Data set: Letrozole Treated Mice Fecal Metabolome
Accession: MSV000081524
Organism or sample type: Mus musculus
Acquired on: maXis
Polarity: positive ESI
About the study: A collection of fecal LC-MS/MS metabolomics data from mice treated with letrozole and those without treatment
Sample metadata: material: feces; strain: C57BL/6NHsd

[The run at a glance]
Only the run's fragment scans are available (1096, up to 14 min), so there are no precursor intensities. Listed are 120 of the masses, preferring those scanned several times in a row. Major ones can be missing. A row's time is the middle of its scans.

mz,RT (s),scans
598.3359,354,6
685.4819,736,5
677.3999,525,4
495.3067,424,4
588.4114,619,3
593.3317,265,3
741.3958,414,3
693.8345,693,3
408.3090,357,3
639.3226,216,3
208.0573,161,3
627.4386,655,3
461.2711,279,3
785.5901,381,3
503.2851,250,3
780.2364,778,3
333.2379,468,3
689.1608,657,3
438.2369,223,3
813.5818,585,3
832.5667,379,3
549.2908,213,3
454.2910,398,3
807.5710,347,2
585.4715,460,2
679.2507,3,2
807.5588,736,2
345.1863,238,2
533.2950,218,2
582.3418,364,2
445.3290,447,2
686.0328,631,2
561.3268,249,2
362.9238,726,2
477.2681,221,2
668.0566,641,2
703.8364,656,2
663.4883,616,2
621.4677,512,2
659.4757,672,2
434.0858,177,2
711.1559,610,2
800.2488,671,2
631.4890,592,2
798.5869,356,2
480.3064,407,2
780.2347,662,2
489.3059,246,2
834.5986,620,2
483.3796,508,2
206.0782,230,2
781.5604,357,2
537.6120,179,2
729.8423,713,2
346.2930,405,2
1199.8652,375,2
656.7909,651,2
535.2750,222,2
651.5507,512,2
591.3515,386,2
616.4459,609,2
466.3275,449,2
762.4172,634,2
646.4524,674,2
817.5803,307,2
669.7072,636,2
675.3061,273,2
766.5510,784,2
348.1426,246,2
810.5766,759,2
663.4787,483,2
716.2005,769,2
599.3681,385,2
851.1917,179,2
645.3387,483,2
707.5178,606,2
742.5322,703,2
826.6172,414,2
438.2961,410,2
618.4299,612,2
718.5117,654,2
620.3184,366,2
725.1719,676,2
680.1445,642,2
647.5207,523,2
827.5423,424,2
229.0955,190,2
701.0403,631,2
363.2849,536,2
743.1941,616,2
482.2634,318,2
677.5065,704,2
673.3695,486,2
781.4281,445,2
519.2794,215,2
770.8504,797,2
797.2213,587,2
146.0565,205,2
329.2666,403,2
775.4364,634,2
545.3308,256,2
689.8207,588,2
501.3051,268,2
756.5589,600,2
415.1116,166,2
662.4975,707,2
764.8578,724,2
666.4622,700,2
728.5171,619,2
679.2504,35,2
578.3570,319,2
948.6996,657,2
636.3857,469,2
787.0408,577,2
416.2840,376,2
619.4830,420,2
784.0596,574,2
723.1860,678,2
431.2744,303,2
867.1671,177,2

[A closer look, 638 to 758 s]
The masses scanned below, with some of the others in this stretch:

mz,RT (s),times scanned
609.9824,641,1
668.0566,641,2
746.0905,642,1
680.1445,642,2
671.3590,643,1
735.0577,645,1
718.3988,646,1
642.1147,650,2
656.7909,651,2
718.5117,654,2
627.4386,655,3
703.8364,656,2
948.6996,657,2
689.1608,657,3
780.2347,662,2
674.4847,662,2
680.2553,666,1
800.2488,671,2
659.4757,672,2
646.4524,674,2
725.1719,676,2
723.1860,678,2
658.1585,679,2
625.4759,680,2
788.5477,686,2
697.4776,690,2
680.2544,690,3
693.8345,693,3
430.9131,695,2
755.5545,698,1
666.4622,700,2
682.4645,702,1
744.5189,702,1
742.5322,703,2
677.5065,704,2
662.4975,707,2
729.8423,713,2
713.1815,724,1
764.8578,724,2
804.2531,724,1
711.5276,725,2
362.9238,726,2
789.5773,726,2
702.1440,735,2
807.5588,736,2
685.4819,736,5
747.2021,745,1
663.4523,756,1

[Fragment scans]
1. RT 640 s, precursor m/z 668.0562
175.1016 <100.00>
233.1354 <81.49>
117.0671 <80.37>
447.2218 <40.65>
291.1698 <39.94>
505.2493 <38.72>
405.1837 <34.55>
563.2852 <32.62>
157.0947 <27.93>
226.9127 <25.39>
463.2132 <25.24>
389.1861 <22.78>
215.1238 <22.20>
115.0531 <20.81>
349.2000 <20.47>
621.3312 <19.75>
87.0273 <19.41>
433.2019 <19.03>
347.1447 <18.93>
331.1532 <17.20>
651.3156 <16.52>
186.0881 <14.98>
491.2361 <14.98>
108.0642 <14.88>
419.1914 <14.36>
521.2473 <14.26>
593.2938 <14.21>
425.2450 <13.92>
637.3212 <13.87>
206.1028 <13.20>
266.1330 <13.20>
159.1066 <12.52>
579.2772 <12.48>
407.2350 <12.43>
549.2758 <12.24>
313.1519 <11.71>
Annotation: By mass alone: 115.0531 C9H7+, 108.0642 C3H10NO3+. Formula: undetermined. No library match.

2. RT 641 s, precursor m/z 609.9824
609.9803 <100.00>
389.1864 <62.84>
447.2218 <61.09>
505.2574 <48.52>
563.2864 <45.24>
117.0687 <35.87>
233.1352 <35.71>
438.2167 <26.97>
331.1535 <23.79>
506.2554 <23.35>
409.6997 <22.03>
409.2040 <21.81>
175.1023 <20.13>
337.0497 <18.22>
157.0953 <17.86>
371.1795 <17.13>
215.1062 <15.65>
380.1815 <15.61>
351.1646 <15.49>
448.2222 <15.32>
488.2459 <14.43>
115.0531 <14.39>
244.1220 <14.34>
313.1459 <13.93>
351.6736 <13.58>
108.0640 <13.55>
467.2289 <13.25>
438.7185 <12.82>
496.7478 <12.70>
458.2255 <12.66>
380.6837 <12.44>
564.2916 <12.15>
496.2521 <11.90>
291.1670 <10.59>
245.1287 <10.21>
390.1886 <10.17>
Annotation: By mass alone: 117.0687 C9H9+, 115.0531 C9H7+, 108.0640 C3H10NO3+. Formula: undetermined. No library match.

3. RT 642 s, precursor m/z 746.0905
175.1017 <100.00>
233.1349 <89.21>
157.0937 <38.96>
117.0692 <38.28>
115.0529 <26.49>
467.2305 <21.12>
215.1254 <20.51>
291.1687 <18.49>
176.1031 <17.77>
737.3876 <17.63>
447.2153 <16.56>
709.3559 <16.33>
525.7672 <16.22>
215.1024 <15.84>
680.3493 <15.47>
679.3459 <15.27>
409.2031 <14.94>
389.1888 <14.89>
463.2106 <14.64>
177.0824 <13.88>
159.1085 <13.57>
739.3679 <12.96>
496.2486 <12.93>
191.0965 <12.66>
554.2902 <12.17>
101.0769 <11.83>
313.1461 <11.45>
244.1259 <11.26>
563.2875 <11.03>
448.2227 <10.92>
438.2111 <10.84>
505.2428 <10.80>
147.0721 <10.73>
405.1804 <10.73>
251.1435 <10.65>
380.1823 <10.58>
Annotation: By mass alone: 117.0692 C9H9+, 115.0529 C9H7+. Formula: undetermined. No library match.

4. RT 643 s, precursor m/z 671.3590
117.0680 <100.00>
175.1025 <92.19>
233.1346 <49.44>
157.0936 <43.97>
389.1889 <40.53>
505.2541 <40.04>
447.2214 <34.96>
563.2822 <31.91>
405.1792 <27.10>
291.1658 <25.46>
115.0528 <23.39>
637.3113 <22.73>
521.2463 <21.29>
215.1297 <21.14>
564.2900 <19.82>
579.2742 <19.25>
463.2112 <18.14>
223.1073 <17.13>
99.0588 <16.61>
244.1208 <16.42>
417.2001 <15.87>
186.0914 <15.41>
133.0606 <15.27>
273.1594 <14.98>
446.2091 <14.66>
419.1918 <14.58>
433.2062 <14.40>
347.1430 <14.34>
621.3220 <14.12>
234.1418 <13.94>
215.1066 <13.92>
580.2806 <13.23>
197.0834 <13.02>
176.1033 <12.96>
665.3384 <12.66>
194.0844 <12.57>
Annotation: By mass alone: 117.0680 C9H9+, 115.0528 C9H7+. Formula: undetermined. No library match.

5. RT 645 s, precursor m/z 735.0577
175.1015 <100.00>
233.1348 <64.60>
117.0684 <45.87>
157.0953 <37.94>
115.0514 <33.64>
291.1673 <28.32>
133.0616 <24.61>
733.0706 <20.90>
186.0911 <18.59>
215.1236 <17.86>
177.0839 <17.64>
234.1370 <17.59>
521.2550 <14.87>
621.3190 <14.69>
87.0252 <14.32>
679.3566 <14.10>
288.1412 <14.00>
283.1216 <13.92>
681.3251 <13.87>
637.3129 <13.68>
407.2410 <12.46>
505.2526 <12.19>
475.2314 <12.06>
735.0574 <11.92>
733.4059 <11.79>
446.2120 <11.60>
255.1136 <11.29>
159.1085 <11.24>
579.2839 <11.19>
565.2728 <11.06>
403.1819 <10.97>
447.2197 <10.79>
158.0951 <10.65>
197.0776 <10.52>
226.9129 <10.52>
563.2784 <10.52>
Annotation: By mass alone: 158.0951 C11H12N+, 117.0684 C9H9+. Formula: undetermined. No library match.

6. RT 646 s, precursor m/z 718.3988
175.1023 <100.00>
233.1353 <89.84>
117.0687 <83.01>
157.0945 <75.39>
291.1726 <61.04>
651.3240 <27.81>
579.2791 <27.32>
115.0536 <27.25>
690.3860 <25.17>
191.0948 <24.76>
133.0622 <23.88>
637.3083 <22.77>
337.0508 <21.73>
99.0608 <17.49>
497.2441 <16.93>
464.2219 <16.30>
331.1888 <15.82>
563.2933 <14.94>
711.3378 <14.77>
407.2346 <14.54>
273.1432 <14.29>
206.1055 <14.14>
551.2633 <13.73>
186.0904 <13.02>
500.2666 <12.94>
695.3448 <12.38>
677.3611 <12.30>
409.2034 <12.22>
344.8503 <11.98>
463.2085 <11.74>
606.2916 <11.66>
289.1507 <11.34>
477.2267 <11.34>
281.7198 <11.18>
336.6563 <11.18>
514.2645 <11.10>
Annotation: Ion C41H49FN9O2+; neutral C41H48FN9O2, RDBE 22; structure open.
Fragment ions:
  677.3611: C39H46FN8O2+
  651.3240: C40H40FN8+
  637.3083: C39H38FN8+
  606.2916: C35H37FN7O2+
  579.2791: C34H36FN6O2+
  563.2933: C33H37N7O2+•
  464.2219: C29H27FN5+
  206.1055: C11H13FN3+
  191.0948: C11H12FN2+
  157.0945: C7H13N2O2+

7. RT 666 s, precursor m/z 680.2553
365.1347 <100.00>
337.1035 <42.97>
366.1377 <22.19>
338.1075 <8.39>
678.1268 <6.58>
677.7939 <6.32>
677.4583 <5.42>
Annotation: Tentative formulas, best first: C32H42NO15+ 0.12. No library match.

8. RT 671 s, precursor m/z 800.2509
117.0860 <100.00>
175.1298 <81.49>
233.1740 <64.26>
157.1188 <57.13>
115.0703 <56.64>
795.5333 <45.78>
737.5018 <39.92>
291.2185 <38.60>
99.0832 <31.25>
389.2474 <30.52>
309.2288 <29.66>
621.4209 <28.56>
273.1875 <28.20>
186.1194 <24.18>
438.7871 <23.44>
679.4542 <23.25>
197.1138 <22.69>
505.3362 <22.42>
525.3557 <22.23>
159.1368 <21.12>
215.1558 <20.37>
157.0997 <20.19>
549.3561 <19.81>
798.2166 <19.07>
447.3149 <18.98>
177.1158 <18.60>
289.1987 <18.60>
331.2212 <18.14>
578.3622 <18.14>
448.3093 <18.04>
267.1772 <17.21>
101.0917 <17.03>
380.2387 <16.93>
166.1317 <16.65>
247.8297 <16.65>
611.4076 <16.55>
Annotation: By mass alone: 159.1368 C9H19O2+, 157.0997 C12H13+. Formula: undetermined. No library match.

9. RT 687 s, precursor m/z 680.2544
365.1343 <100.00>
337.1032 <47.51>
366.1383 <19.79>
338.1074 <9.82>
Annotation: Tentative formulas, best first: C32H42NO15+ 0.24. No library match.

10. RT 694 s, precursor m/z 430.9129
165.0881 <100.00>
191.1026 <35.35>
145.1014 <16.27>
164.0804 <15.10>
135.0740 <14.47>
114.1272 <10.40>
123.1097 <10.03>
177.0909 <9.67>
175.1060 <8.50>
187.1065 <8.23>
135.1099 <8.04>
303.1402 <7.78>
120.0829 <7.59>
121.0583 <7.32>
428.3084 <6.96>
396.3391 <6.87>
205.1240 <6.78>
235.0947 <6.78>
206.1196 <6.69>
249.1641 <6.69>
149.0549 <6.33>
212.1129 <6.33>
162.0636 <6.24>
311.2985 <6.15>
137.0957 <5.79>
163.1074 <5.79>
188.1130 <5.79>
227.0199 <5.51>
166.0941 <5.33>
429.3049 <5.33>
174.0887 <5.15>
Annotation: By mass alone: 137.0957 C9H13O+, 114.1272 C7H16N+. Formula: undetermined. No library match.

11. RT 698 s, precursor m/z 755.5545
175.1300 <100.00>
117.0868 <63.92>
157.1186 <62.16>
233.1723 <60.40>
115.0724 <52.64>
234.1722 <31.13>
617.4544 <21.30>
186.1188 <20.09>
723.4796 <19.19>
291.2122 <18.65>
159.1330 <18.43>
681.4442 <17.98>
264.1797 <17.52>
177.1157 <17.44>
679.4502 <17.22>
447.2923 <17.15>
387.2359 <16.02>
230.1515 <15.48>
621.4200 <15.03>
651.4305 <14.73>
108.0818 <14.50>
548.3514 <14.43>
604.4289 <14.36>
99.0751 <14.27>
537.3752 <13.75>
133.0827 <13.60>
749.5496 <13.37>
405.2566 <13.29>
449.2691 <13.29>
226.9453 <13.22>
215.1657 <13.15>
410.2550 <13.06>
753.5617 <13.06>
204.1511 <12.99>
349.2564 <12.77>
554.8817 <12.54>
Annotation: Tentative composition C39H79O13+. A better scan would help confirm this. Some main peaks are unassigned, so the spectrum may be mixed.

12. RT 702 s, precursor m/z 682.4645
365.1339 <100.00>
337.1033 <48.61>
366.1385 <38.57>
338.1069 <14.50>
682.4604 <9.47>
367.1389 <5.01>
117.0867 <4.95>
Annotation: Tentative formulas, best first: C41H64NO7+ 0.17. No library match.

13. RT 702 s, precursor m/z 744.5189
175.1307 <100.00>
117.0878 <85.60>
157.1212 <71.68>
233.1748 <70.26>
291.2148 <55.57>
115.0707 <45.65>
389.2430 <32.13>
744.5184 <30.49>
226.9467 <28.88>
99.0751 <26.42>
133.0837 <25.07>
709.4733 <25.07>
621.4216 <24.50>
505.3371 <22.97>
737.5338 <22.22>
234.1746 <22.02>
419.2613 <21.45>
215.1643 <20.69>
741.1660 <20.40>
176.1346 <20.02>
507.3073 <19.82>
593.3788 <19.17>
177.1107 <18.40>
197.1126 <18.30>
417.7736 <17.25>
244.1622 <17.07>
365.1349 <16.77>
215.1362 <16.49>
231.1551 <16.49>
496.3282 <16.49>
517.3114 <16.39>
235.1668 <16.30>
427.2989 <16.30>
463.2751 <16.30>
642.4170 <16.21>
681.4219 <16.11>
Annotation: Precursor loses H2O + NH3 to 709.4733. By mass alone: 157.1212 C9H17O2+. Formula: undetermined. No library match.

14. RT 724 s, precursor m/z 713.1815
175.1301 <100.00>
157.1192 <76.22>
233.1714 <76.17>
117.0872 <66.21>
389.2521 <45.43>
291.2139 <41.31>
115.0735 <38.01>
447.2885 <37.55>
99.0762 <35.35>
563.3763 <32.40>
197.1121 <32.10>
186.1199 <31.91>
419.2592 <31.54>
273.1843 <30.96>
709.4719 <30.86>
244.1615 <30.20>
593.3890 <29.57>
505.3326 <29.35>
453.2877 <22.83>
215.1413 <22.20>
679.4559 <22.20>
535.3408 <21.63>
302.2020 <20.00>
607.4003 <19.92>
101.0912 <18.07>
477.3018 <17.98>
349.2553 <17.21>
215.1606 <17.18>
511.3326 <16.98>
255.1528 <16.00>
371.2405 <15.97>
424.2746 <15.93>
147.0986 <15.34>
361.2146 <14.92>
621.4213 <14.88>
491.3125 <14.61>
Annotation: Formula: undetermined. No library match.

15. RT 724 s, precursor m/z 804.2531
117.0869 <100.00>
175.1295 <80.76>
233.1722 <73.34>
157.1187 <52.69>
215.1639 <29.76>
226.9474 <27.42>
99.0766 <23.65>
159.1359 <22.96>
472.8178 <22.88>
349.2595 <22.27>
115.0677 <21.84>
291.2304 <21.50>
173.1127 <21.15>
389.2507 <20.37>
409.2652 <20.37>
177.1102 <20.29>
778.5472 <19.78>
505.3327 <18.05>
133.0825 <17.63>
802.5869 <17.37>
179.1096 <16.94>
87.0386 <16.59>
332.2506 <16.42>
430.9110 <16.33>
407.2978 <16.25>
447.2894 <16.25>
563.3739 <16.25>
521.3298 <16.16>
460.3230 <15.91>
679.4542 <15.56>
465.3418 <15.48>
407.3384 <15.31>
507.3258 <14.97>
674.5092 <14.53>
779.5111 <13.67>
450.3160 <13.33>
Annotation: Tentative composition C34H46NO21+. A better scan would help confirm this. Some main peaks are unassigned, so the spectrum may be mixed.

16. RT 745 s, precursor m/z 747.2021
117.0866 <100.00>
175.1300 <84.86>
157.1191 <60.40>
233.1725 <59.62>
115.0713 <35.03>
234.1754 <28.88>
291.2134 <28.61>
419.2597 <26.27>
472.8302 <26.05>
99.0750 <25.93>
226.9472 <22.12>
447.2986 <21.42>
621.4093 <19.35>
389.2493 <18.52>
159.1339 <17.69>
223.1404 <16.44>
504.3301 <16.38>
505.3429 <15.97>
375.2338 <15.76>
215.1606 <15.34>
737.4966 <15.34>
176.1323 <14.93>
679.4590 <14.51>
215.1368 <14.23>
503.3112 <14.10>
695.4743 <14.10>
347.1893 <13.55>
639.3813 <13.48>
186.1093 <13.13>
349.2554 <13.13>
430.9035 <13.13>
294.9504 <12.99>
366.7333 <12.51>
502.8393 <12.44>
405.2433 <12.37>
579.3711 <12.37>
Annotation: Formula: undetermined. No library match.

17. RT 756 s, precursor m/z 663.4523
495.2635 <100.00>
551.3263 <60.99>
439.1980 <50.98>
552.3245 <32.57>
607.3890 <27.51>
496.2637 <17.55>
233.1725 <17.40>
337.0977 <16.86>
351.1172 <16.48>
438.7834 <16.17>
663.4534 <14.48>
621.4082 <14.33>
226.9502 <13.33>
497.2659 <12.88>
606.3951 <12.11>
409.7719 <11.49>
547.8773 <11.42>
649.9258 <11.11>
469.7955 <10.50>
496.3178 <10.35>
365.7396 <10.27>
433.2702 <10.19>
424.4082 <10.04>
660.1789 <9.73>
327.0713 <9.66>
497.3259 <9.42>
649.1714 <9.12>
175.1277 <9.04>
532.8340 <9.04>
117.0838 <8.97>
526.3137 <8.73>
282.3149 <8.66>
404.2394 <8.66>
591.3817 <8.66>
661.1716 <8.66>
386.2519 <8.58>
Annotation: The ion is C42H64O4P+. A better scan would help confirm this.

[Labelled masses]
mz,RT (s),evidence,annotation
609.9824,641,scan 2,not assigned
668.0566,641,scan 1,not assigned
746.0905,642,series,"probably a PEG-type polymer or detergent, in a series with steps of C2H4O"
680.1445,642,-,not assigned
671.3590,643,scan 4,not assigned
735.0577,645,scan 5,not assigned
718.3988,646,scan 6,C41H49FN9O2+
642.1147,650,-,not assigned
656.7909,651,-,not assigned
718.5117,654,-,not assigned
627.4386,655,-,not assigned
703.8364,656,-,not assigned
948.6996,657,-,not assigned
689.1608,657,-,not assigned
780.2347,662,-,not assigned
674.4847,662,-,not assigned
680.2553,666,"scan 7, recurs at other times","not assigned (perhaps background, or a peak's tail)"
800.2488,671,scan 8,not assigned
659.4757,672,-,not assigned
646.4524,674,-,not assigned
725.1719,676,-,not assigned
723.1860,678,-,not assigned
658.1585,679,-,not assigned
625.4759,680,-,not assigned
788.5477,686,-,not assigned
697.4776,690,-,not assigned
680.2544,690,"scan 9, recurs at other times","not assigned (perhaps background, or a peak's tail)"
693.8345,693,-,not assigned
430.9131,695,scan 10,not assigned
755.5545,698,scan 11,"tentatively C39H79O13+ (the spectrum may be mixed), in a PEG-type series, so probably a contaminant"
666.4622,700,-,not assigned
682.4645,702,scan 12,not assigned
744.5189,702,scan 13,not assigned
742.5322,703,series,"probably a PEG-type polymer or detergent, in a series with steps of C2H4O"
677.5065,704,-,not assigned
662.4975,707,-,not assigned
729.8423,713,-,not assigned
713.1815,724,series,"probably a PEG-type polymer or detergent, in a series with steps of C2H4O"
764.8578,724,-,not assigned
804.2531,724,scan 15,tentatively C34H46NO21+ (the spectrum may be mixed)
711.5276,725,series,"probably a PEG-type polymer or detergent, in a series with steps of C2H4O"
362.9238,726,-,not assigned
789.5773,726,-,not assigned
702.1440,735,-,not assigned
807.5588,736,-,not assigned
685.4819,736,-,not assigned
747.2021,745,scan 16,not assigned
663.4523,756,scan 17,probably C42H64O4P+